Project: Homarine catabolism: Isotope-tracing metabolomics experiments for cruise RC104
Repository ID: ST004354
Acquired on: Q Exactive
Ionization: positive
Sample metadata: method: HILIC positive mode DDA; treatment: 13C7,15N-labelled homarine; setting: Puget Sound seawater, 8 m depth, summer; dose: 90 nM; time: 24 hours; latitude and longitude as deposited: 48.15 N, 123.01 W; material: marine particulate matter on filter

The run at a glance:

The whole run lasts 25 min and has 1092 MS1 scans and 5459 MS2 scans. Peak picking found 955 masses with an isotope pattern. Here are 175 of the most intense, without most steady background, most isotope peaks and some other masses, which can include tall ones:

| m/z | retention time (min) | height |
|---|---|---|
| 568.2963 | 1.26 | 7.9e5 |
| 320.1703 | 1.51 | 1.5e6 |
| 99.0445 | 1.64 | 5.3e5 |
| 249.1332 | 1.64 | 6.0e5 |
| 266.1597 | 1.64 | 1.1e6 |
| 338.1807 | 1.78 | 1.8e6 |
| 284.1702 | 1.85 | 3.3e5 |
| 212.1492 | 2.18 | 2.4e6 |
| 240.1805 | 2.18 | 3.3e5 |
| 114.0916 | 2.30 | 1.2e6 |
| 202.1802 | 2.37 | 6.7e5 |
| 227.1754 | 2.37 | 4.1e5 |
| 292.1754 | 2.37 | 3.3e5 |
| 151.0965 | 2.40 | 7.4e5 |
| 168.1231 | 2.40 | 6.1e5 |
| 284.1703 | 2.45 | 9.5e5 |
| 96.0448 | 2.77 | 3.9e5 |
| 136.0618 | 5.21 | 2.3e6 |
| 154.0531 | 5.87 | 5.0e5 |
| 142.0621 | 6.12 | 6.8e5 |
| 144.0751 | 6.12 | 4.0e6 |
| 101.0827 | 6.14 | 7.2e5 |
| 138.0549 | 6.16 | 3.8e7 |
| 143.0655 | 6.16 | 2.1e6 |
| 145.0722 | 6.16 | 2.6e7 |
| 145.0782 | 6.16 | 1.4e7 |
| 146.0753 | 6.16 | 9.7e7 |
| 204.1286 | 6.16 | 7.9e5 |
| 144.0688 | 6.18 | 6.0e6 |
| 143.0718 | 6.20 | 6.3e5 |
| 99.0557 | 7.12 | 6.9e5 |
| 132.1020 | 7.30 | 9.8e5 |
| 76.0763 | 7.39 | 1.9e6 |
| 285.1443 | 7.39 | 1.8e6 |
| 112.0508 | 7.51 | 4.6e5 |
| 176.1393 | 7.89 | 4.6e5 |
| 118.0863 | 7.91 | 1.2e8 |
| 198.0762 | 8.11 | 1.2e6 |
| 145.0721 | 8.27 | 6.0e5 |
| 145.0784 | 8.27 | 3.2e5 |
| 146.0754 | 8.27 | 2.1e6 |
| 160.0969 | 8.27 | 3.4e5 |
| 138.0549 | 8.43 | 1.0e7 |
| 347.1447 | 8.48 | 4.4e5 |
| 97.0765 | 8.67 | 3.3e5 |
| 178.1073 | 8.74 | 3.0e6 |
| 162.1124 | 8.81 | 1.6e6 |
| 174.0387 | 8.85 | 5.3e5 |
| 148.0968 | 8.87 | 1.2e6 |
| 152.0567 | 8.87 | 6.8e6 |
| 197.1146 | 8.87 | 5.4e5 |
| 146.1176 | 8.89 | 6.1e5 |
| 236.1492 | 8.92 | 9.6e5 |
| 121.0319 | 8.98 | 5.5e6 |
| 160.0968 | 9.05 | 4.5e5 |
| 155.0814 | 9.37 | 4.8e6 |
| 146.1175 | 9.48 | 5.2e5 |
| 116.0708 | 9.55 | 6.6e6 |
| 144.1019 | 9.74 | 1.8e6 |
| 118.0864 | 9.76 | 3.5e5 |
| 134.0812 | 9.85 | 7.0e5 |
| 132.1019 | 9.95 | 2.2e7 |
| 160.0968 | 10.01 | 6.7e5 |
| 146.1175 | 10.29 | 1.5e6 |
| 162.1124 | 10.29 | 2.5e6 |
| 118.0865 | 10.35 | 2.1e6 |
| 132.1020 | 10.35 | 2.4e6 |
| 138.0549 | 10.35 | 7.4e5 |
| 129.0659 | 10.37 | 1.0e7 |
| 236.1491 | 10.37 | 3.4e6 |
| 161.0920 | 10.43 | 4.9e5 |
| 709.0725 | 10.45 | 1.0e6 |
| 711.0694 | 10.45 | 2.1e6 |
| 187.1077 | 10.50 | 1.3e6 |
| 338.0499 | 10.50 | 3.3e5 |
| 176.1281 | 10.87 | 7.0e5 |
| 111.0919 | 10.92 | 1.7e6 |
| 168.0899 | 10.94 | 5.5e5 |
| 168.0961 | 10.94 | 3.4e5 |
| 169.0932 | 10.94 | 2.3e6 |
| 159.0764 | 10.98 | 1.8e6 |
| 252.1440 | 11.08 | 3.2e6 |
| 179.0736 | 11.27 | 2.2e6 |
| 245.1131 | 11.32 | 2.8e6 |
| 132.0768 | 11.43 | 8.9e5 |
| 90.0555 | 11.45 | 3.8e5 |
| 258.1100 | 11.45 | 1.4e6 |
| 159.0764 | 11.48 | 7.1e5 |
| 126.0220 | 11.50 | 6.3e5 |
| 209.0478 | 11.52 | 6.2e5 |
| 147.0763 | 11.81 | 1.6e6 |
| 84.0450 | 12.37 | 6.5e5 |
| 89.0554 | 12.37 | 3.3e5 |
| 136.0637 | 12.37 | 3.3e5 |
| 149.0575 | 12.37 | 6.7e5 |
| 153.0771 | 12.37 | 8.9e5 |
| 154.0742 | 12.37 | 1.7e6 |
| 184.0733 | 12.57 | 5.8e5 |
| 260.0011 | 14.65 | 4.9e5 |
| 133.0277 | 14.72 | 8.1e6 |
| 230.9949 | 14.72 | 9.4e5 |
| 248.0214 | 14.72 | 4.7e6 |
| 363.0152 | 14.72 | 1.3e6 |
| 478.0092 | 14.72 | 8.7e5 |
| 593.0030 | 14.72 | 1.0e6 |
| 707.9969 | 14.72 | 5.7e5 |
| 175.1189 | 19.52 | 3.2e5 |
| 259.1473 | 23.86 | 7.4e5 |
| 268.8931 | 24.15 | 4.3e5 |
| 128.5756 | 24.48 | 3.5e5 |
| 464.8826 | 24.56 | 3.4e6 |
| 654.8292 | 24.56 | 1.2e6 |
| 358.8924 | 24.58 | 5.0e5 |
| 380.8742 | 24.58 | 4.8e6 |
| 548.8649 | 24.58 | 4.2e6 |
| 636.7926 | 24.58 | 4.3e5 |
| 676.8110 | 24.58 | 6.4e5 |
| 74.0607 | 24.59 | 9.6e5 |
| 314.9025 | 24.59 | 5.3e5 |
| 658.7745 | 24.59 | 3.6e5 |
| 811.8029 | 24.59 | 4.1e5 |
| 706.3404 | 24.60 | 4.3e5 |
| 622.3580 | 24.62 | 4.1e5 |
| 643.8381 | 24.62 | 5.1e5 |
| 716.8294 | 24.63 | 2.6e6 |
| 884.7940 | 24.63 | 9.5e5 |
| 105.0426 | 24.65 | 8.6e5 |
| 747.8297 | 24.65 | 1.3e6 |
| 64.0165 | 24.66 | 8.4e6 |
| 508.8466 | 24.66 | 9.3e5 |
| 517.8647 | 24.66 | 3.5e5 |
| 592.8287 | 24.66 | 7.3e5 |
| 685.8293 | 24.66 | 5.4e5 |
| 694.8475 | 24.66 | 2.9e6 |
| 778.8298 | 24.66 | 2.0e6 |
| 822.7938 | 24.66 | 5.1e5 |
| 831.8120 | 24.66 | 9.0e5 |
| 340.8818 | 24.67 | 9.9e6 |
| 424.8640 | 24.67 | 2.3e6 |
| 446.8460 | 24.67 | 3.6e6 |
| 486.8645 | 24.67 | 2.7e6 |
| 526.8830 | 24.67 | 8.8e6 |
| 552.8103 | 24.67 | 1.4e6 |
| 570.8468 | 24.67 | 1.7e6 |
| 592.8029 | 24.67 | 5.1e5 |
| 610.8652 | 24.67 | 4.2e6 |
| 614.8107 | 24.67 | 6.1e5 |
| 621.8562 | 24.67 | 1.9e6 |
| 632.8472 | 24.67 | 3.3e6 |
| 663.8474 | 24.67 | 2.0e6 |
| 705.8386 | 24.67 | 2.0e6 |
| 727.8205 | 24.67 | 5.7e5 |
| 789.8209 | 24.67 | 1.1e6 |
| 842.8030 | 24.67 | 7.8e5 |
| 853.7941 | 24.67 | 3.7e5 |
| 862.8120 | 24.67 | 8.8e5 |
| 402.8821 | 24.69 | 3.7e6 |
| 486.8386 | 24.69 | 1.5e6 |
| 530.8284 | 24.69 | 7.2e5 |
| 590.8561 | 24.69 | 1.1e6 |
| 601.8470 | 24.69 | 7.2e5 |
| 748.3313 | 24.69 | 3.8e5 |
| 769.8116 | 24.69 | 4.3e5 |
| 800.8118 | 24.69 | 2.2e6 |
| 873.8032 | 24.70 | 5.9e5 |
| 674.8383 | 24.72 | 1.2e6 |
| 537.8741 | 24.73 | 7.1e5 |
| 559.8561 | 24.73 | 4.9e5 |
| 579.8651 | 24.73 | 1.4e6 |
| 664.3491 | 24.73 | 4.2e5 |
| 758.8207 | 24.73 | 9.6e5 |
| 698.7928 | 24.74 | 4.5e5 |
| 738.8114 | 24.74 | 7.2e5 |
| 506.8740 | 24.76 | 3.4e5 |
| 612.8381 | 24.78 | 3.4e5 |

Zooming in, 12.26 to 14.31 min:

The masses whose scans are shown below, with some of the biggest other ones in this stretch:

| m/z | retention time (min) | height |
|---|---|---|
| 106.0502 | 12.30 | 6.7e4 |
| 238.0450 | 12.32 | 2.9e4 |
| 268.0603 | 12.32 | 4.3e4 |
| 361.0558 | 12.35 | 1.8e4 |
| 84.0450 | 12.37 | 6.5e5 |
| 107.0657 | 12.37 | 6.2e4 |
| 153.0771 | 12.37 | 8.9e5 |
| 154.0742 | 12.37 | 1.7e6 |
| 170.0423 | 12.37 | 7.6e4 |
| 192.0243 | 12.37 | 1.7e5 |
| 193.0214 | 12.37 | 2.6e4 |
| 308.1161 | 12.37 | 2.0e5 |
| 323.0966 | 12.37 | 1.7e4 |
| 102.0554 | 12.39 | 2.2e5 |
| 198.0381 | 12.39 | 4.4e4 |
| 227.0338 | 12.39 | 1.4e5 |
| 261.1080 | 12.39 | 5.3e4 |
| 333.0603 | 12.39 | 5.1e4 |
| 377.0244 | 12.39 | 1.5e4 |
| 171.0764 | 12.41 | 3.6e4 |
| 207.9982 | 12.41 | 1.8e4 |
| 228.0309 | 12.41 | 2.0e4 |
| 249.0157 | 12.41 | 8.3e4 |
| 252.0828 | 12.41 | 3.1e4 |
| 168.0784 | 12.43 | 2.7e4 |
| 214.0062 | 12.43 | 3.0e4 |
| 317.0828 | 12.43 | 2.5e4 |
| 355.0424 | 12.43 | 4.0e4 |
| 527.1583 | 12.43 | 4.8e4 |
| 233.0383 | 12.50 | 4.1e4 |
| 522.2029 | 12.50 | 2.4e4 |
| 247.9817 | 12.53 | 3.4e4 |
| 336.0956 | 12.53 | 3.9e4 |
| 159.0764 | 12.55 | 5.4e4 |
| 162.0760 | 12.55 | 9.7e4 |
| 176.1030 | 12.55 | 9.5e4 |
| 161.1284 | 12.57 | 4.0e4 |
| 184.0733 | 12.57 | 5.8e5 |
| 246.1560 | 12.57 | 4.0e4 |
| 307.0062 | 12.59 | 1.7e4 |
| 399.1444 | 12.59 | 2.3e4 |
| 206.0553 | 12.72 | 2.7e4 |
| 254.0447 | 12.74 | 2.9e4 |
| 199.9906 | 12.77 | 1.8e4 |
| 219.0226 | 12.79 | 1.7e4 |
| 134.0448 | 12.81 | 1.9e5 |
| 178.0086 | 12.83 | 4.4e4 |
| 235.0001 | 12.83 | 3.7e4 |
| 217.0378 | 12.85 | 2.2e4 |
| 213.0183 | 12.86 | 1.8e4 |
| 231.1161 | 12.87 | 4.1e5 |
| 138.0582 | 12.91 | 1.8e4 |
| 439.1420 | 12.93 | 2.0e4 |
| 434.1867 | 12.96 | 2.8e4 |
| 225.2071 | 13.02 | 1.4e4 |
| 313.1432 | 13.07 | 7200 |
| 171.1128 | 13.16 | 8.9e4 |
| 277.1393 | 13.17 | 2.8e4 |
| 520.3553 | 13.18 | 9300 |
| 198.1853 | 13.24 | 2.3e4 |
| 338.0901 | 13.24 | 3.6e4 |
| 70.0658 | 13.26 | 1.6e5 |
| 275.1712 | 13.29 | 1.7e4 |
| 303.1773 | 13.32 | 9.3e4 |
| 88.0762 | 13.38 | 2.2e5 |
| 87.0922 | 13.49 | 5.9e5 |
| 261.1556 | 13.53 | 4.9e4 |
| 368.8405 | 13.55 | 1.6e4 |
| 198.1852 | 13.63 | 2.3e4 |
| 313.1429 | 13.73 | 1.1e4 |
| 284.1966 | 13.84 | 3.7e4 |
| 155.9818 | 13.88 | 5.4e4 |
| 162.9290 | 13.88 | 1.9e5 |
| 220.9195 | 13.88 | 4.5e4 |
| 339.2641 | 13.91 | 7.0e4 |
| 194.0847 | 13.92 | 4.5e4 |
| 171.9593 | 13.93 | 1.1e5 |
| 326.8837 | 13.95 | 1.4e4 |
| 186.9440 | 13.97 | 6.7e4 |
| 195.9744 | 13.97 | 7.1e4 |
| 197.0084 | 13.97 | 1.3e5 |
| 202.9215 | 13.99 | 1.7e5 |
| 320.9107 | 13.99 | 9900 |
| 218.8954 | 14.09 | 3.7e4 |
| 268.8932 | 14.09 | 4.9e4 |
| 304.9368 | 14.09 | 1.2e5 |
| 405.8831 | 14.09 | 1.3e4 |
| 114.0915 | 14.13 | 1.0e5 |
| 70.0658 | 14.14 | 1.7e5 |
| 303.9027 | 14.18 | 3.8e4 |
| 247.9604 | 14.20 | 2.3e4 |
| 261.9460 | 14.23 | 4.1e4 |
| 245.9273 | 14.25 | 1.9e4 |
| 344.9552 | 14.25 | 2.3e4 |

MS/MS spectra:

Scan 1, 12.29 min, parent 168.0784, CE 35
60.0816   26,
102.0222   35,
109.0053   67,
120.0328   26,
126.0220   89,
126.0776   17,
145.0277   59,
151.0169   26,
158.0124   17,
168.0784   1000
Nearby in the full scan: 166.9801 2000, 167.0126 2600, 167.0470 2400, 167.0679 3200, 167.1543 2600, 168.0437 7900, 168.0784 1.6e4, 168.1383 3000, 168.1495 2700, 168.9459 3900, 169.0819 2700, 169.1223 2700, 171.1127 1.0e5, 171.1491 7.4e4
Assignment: Mass differences fit C3H9N to 109.0053.

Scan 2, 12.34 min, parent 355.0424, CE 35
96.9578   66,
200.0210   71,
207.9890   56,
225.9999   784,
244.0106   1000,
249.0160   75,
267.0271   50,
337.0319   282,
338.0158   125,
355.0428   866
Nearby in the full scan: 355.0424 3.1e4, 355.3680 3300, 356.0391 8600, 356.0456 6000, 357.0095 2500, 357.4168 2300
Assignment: Mass differences fit NH3 to 338.0158, H2O to 337.0319, C5H7NO3 to 225.9999.

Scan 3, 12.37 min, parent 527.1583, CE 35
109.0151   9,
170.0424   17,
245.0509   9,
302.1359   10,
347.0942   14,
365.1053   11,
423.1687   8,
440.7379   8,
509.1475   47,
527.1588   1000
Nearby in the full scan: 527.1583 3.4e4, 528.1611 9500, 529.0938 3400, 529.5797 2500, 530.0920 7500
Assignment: C18H32NaO16+; most likely C18H32O16 as [M+Na]+. No structure assigned.

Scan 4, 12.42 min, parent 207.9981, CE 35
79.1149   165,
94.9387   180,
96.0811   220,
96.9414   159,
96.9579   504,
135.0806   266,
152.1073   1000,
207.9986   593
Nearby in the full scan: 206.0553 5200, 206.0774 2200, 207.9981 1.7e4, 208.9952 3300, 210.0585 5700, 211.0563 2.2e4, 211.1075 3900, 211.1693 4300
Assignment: Not annotated.

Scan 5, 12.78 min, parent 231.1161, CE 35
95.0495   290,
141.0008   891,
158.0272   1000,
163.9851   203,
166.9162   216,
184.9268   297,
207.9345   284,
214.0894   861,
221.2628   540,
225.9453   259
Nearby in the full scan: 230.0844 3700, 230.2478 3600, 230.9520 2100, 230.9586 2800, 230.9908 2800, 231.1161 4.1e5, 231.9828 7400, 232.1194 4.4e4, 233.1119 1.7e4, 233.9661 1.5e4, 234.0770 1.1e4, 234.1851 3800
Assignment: Tentative composition C10H19N2O2S+. Much of the strong signal is not assigned to this ion.

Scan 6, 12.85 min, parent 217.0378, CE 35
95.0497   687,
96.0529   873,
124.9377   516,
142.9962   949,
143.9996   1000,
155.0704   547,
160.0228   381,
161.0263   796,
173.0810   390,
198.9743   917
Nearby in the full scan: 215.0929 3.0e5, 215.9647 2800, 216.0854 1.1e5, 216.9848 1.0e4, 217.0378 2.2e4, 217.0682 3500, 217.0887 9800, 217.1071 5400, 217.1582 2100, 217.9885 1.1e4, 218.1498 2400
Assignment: Fragments with one fitting formula: 95.0497 C6H7O+. The spectrum may be mixed.

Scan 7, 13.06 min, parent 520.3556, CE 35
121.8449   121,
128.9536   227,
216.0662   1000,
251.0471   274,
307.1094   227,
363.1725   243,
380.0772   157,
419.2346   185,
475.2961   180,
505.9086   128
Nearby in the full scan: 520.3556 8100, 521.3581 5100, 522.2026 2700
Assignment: Tentative formulas, best first: C30H51NO4P+, score 0.15.

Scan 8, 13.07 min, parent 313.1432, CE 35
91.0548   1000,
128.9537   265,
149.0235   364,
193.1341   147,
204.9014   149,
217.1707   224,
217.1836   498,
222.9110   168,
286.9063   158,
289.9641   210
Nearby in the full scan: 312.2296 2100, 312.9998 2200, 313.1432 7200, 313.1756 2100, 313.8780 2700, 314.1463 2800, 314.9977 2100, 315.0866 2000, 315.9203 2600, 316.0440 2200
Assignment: Tentatively Benzyl butyl phthalate, CCCCOC(=O)c1ccccc1C(=O)OCc1ccccc1 or a related isomer (C19H20O4, [M+H]+). Much of the strong signal is not assigned to this ion.

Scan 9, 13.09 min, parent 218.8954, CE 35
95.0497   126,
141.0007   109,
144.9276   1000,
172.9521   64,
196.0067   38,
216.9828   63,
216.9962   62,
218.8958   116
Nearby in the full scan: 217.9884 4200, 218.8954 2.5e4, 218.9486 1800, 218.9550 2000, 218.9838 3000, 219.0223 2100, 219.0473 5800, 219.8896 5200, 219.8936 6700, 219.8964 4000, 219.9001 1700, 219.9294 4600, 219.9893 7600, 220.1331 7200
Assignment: Likely inorganic or metal-containing ion. Confidence 0.80.

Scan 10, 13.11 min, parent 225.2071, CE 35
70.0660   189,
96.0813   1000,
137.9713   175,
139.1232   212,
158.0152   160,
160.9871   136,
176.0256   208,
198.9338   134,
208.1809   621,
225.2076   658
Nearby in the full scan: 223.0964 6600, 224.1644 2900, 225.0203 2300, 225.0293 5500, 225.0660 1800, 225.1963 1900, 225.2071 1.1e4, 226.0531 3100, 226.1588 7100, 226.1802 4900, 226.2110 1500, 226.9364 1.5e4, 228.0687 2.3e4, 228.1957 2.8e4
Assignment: Tentative composition C12H25N4+. This spectrum alone may not be enough to confirm it. Confidence 0.83. The spectrum may be mixed.
Chance of each structure for C12H24N4 [M+H]+:
- CC1CC2NC(C)NC3NC(C)CC(N1)C23 0.10
- 5,12-dimethyl-1,4,8,11-tetrazacyclotetradeca-4,11-diene, CC1=NCCNCCC(C)=NCCNCC1 0.08
- CC1CC2NC(C)CC3NC(C)CC(N1)N32 0.03
- not listed 0.79
Peak formulas, by exact mass:
- 225.2076: precursor
- 208.1809: C12H22N3+
- 139.1232: C8H15N2+
- 96.0813: C6H10N+
- 70.0660: C4H8N+

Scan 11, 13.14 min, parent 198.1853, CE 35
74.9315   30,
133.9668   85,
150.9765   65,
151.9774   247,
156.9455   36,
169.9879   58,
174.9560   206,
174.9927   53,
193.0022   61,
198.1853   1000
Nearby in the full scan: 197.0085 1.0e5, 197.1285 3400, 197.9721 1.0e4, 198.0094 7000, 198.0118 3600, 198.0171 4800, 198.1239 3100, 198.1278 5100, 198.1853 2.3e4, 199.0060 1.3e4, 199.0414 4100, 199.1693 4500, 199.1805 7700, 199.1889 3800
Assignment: Likely inorganic or metal-containing ion. Confidence 0.80. The spectrum may be mixed.

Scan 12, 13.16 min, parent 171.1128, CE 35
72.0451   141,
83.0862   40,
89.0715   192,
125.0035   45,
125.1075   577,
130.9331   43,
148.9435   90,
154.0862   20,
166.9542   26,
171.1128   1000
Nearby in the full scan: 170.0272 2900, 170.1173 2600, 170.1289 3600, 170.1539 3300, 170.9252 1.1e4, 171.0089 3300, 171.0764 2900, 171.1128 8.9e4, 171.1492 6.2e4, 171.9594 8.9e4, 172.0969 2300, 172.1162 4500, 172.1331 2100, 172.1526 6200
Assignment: C8H15N2O2+; most likely C8H14N2O2 as [M+H]+. No structure assigned. Confidence 0.83.
Peak formulas, by exact mass:
- 171.1128: precursor
- 125.1075: C7H13N2+
- 89.0715: C3H9N2O+
- 83.0862: C6H11+
- 72.0451: C3H6NO+

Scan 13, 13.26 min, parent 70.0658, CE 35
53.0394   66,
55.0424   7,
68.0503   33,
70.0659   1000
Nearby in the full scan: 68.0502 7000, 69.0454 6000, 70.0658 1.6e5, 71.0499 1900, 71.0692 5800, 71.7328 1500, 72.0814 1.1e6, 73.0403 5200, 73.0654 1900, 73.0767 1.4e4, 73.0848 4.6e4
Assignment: Tentative composition C4H8N+. Confidence 0.63.
Peak formulas, by exact mass:
- 70.0659: precursor
- 53.0394: C4H5+

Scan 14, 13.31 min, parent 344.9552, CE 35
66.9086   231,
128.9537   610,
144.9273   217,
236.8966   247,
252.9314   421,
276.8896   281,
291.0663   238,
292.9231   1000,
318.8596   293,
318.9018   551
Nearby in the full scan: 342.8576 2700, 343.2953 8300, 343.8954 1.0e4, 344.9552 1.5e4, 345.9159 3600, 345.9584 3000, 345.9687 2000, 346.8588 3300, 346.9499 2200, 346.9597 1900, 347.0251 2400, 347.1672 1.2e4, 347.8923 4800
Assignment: Likely inorganic or metal-containing ion. Confidence 0.65.

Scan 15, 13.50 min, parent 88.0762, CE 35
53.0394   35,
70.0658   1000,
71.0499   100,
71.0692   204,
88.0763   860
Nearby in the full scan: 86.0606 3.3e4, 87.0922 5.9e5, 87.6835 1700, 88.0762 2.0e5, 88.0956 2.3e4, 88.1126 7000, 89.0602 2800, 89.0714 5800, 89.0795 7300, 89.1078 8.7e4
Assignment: Mass differences fit NH3 to 71.0499, H2O to 70.0658.

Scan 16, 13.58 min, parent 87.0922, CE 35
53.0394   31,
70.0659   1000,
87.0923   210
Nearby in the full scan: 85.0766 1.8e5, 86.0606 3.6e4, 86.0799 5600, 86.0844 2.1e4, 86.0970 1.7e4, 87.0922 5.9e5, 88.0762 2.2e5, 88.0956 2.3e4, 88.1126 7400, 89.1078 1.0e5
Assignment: C4H11N2+; most likely C4H10N2 as [M+H]+. No structure assigned. Confidence 0.85.
Chance of each structure for C4H10N2 [M+H]+:
- 2-methylprop-1-ene-1,1-diamine, CC(C)=C(N)N 0.11
- 1-imino-2-methylpropan-2-amine, CC(C)(N)C=N 0.04
- but-3-ene-1,1-diamine, C=CCC(N)N 0.04
- 2-(methylideneamino)propan-2-amine, C=NC(C)(C)N 0.04
- pyrrolidin-3-amine, NC1CCNC1 0.03
- not listed 0.74
Peak formulas, by exact mass:
- 87.0923: precursor
- 70.0659: C4H8N+

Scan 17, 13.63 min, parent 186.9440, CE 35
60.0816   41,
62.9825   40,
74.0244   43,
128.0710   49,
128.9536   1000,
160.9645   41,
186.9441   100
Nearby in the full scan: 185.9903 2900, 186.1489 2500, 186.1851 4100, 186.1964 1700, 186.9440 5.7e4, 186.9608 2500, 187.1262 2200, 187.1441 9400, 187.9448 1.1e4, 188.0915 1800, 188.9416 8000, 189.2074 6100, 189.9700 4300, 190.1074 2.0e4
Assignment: Likely inorganic or metal-containing ion. Confidence 0.80.

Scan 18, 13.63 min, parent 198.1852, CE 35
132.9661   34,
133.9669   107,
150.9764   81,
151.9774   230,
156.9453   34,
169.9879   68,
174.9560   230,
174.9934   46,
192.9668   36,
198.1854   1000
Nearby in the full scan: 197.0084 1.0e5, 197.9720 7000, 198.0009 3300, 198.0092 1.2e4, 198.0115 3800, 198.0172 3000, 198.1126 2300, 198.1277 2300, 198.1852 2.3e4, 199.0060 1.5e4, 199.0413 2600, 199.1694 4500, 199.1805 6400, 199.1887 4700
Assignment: Likely inorganic or metal-containing ion. Confidence 0.80. The spectrum may be mixed.

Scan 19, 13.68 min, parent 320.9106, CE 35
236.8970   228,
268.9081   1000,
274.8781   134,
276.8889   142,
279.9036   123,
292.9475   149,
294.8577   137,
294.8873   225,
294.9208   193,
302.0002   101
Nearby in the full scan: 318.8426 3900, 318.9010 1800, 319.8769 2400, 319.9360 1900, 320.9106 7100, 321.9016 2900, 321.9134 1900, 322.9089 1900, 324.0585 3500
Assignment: Likely inorganic or metal-containing ion. Confidence 0.80.

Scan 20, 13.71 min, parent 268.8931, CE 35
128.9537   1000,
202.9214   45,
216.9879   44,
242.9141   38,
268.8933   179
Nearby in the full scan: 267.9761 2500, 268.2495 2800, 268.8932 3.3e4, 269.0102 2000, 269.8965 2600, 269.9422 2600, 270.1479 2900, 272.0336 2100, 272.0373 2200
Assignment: Likely inorganic or metal-containing ion. Confidence 0.80.

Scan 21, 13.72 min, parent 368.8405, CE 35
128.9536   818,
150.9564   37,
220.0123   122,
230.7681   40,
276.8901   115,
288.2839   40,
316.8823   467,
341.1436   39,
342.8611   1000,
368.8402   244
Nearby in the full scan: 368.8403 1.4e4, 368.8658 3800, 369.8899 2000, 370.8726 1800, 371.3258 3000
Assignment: Likely inorganic or metal-containing ion. Confidence 0.80.

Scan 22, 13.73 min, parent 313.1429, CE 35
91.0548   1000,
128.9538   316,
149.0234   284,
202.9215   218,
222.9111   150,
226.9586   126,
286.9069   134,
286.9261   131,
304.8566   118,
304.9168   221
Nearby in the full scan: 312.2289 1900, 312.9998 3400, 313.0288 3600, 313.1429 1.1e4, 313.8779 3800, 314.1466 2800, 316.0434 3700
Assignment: Tentatively Benzyl butyl phthalate, CCCCOC(=O)c1ccccc1C(=O)OCc1ccccc1 or a related isomer (C19H20O4, [M+H]+).

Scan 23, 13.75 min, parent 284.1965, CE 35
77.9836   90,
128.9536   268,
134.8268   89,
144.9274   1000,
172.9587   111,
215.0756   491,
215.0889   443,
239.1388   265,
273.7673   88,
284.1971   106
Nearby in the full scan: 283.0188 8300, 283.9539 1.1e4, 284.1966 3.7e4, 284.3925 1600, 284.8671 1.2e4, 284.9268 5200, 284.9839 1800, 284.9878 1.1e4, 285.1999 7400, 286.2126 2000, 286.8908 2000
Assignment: Likely inorganic or metal-containing ion. A better scan would help confirm this. Confidence 0.78.

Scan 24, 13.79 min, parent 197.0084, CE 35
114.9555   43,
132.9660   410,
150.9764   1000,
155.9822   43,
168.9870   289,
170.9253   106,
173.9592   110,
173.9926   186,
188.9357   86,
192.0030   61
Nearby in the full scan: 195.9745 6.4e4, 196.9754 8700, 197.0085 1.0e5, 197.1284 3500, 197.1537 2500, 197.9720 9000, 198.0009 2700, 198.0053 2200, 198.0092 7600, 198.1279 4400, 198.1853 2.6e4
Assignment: Likely inorganic or metal-containing ion. Confidence 0.80.

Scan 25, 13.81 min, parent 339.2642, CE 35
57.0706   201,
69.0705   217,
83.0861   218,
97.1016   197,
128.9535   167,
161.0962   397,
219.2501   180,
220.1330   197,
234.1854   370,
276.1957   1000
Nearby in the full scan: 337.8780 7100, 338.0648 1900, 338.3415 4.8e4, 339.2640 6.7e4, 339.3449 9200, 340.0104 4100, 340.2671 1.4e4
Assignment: Fragments with one fitting formula: 161.0962 C11H13O+, 97.1016 C7H13+, 83.0861 C6H11+, 69.0705 C5H9+.

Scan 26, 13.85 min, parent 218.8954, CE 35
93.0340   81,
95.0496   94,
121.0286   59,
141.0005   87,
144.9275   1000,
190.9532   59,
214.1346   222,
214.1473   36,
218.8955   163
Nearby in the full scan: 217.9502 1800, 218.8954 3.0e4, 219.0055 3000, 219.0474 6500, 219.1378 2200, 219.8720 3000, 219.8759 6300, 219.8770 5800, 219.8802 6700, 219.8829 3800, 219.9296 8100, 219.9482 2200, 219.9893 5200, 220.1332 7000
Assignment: Likely inorganic or metal-containing ion. Confidence 0.80.

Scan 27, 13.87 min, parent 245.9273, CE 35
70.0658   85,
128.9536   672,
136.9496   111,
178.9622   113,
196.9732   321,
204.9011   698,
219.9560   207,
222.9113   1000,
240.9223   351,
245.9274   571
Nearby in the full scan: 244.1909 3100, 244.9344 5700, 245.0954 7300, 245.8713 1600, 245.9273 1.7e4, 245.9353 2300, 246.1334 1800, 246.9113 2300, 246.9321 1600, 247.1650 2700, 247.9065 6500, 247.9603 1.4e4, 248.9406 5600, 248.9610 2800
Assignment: Likely inorganic or metal-containing ion. Confidence 0.65.

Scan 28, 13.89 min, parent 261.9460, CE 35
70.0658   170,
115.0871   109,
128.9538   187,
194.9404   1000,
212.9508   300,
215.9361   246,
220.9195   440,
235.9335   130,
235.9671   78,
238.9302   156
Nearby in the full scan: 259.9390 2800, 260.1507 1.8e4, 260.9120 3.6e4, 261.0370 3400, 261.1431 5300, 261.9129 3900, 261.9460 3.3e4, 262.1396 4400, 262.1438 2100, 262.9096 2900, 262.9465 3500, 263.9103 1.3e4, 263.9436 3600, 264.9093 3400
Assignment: Likely inorganic or metal-containing ion. Confidence 0.80.

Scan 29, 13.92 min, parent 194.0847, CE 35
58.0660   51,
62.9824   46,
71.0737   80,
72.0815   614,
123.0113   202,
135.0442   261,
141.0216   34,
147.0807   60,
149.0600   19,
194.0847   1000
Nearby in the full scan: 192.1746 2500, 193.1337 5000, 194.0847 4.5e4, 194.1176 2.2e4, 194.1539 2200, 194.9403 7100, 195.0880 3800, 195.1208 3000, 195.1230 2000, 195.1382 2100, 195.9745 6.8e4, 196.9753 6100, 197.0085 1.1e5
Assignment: Tentative composition C7H16NO3S+. Confidence 0.77.
Peak formulas, by exact mass:
- 194.0847: precursor
- 123.0113: C3H7O3S+
- 72.0815: C4H10N+
- 58.0660: C3H8N+

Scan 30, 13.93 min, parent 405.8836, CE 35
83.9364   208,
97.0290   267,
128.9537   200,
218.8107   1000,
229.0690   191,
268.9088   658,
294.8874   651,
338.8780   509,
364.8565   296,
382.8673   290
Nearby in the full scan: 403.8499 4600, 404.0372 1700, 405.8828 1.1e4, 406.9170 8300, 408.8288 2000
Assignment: Likely inorganic or metal-containing ion. Confidence 0.65.

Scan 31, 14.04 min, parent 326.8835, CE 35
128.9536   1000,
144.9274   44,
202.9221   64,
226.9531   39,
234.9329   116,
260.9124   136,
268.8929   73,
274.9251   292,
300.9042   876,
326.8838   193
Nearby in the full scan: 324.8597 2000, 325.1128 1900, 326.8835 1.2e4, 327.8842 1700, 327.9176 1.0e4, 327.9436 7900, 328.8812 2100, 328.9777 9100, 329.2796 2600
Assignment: Likely inorganic or metal-containing ion. Confidence 0.80.

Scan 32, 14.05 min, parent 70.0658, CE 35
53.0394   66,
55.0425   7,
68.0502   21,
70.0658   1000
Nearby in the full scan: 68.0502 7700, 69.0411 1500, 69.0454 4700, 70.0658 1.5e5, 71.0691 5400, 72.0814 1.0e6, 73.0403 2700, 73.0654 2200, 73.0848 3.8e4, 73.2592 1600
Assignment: Tentative composition C4H8N+. Confidence 0.63.
Peak formulas, by exact mass:
- 70.0658: precursor
- 53.0394: C4H5+

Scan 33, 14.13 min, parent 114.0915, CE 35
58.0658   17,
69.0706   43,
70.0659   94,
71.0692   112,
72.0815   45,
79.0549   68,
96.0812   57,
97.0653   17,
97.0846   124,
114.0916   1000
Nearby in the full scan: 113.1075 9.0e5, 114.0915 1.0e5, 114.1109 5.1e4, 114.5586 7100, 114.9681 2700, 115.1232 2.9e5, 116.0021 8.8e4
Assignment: C6H12NO+; most likely C6H11NO as [M+H]+. No structure assigned. Confidence 0.80.
Chance of each structure:
- Caprolactam, OC1=NCCCCC1 as [M+H]+ 0.11
- 3-iminohexan-2-one, CCCC(=N)C(C)=O as [M+H]+ 0.11
- Aminocaproic acid, NCCCCCC(=O)O as [M+H-H2O]+ 0.09
- Leucine, CC(C)CC(N)C(=O)O as [M+H-H2O]+ 0.03
- not listed 0.66
Peak formulas, by exact mass:
- 114.0916: precursor
- 97.0653: C6H9O+
- 96.0812: C6H10N+
- 79.0549: C6H7+
- 72.0815: C4H10N+
- 70.0659: C4H8N+
- 69.0706: C5H9+
- 58.0658: C3H8N+

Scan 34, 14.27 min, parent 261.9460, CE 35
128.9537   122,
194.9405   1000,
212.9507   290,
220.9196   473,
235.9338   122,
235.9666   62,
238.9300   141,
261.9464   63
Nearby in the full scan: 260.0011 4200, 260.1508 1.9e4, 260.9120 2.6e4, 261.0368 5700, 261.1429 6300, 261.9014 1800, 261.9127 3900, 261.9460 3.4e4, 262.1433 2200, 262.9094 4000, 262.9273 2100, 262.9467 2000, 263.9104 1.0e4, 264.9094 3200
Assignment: Likely inorganic or metal-containing ion. Confidence 0.80.

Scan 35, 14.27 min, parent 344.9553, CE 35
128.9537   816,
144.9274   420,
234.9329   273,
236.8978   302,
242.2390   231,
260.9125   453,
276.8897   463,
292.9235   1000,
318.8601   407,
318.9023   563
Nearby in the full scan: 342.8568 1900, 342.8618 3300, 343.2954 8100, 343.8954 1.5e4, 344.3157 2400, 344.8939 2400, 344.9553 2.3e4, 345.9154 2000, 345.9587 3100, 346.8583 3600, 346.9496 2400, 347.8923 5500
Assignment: Likely inorganic or metal-containing ion. Confidence 0.65.

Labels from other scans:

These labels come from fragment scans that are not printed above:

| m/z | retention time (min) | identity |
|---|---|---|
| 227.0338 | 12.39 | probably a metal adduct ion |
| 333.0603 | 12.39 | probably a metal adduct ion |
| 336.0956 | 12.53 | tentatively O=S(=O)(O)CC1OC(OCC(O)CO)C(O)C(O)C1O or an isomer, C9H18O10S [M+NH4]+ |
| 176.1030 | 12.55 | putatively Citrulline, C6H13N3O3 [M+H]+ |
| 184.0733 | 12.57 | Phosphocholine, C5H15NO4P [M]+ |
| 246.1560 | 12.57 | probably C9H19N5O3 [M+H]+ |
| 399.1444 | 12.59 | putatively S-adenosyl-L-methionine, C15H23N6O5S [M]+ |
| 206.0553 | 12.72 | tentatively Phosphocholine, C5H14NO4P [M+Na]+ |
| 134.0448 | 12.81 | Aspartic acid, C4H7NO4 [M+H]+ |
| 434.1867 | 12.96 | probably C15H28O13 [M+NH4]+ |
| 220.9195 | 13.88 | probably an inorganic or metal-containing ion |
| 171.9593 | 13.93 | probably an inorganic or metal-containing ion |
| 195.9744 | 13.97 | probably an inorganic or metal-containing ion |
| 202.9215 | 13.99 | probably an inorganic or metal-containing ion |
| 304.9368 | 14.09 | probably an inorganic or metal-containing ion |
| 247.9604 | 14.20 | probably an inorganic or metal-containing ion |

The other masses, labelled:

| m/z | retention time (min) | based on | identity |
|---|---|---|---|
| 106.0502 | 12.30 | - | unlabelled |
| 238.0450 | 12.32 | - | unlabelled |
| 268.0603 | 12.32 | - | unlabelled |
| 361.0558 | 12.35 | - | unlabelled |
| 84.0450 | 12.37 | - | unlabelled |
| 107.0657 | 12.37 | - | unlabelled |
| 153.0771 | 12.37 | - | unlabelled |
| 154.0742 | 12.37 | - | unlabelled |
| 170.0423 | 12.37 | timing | probably an in-source fragment of the molecule that gives 527.1583 (C18H32O16) |
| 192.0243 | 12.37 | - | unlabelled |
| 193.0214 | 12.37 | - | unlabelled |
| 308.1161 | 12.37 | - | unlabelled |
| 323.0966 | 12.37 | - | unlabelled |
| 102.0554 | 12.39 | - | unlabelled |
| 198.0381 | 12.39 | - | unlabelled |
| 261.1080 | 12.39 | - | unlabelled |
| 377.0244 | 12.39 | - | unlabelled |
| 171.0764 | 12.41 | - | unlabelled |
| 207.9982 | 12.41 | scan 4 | unlabelled |
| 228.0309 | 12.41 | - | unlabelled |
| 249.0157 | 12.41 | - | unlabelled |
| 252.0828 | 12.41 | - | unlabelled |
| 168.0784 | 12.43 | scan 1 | unlabelled |
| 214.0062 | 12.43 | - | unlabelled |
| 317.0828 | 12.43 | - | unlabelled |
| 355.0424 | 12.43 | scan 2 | unlabelled |
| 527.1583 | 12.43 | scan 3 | probably C18H32O16 [M+Na]+ |
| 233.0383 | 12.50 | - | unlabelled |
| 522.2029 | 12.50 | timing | probably [M+NH4]+ of the molecule that gives 527.1583 (C18H32O16) |
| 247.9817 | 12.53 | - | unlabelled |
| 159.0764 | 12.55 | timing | probably [M+H-NH3]+ of the molecule that gives 176.1030 (putatively Citrulline) |
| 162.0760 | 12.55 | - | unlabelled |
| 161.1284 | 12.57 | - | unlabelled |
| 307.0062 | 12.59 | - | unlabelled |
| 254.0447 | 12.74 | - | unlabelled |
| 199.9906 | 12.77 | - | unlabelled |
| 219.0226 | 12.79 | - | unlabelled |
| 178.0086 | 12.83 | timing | probably [M+2Na-H]+ of the molecule that gives 134.0448 (Aspartic acid) |
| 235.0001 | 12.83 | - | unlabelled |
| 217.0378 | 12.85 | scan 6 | unlabelled |
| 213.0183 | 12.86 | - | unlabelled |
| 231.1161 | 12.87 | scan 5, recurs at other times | tentatively C10H19N2O2S+ (the spectrum may be mixed) (perhaps background, or a peak's tail) |
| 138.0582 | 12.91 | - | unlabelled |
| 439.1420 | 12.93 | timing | probably [M+Na]+ of the molecule that gives 434.1867 (C15H28O13) |
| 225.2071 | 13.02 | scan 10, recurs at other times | tentatively C12H25N4+ (the spectrum may be mixed) (perhaps background, or a peak's tail) |
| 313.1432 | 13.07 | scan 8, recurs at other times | tentatively Benzyl butyl phthalate or an isomer, C19H20O4 [M+H]+ (the spectrum may be mixed), usually a lab contaminant (perhaps background, or a peak's tail) |
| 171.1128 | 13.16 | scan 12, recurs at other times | probably C8H14N2O2 [M+H]+ (perhaps background, or a peak's tail) |
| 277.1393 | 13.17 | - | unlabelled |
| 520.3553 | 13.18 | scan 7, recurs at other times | unlabelled (perhaps background, or a peak's tail) |
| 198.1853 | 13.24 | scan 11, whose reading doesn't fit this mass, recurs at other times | unlabelled (perhaps background, or a peak's tail) |
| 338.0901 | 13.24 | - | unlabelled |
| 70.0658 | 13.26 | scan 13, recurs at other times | tentatively C4H8N+ (perhaps background, or a peak's tail) |
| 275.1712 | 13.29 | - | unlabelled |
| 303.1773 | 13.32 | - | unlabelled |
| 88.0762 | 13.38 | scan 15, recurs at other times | unlabelled (perhaps background, or a peak's tail) |
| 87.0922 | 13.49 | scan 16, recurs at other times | probably C4H10N2 [M+H]+ (perhaps background, or a peak's tail) |
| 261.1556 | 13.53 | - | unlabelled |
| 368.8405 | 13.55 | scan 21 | probably an inorganic or metal-containing ion |
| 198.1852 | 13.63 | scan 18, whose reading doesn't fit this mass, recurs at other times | unlabelled (perhaps background, or a peak's tail) |
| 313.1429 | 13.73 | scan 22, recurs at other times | tentatively Benzyl butyl phthalate or an isomer, C19H20O4 [M+H]+, usually a lab contaminant (perhaps background, or a peak's tail) |
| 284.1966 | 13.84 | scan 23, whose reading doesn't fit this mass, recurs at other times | unlabelled (perhaps background, or a peak's tail) |
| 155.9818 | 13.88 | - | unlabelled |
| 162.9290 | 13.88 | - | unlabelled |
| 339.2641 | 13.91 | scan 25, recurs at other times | unlabelled (perhaps background, or a peak's tail) |
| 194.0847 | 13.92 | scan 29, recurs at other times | tentatively C7H16NO3S+ (perhaps background, or a peak's tail) |
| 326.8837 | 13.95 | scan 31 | probably an inorganic or metal-containing ion |
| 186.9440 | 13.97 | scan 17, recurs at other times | probably an inorganic or metal-containing ion (perhaps background, or a peak's tail) |
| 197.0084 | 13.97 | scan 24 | probably an inorganic or metal-containing ion |
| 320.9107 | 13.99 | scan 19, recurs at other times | probably an inorganic or metal-containing ion (perhaps background, or a peak's tail) |
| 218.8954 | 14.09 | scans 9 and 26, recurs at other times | probably an inorganic or metal-containing ion (perhaps background, or a peak's tail) |
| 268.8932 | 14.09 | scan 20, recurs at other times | probably an inorganic or metal-containing ion (perhaps background, or a peak's tail) |
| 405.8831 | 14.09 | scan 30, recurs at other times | probably an inorganic or metal-containing ion (perhaps background, or a peak's tail) |
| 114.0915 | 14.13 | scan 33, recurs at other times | probably C6H11NO [M+H]+ (perhaps background, or a peak's tail) |
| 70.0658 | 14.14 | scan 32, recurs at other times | tentatively C4H8N+ (perhaps background, or a peak's tail) |
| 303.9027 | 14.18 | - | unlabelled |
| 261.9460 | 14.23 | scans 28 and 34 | probably an inorganic or metal-containing ion |
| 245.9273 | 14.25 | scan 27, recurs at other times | probably an inorganic or metal-containing ion (perhaps background, or a peak's tail) |
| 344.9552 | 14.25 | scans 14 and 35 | probably an inorganic or metal-containing ion |

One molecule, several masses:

- At 12.43 min, 3 masses probably come from one molecule, C18H32O16: 527.1583 [M+Na]+, 522.2029 [M+NH4]+ and 170.0423 fragment.
- At 12.55 min, 2 masses probably come from one molecule, putatively Citrulline (C6H13N3O3): 176.1030 [M+H]+ and 159.0764 [M+H-NH3]+.
- At 12.81 min, 2 masses probably come from one molecule, Aspartic acid (C4H7NO4): 134.0448 [M+H]+ and 178.0086 [M+2Na-H]+.
- At 12.96 min, 2 masses probably come from one molecule, C15H28O13: 434.1867 [M+NH4]+ and 439.1420 [M+Na]+.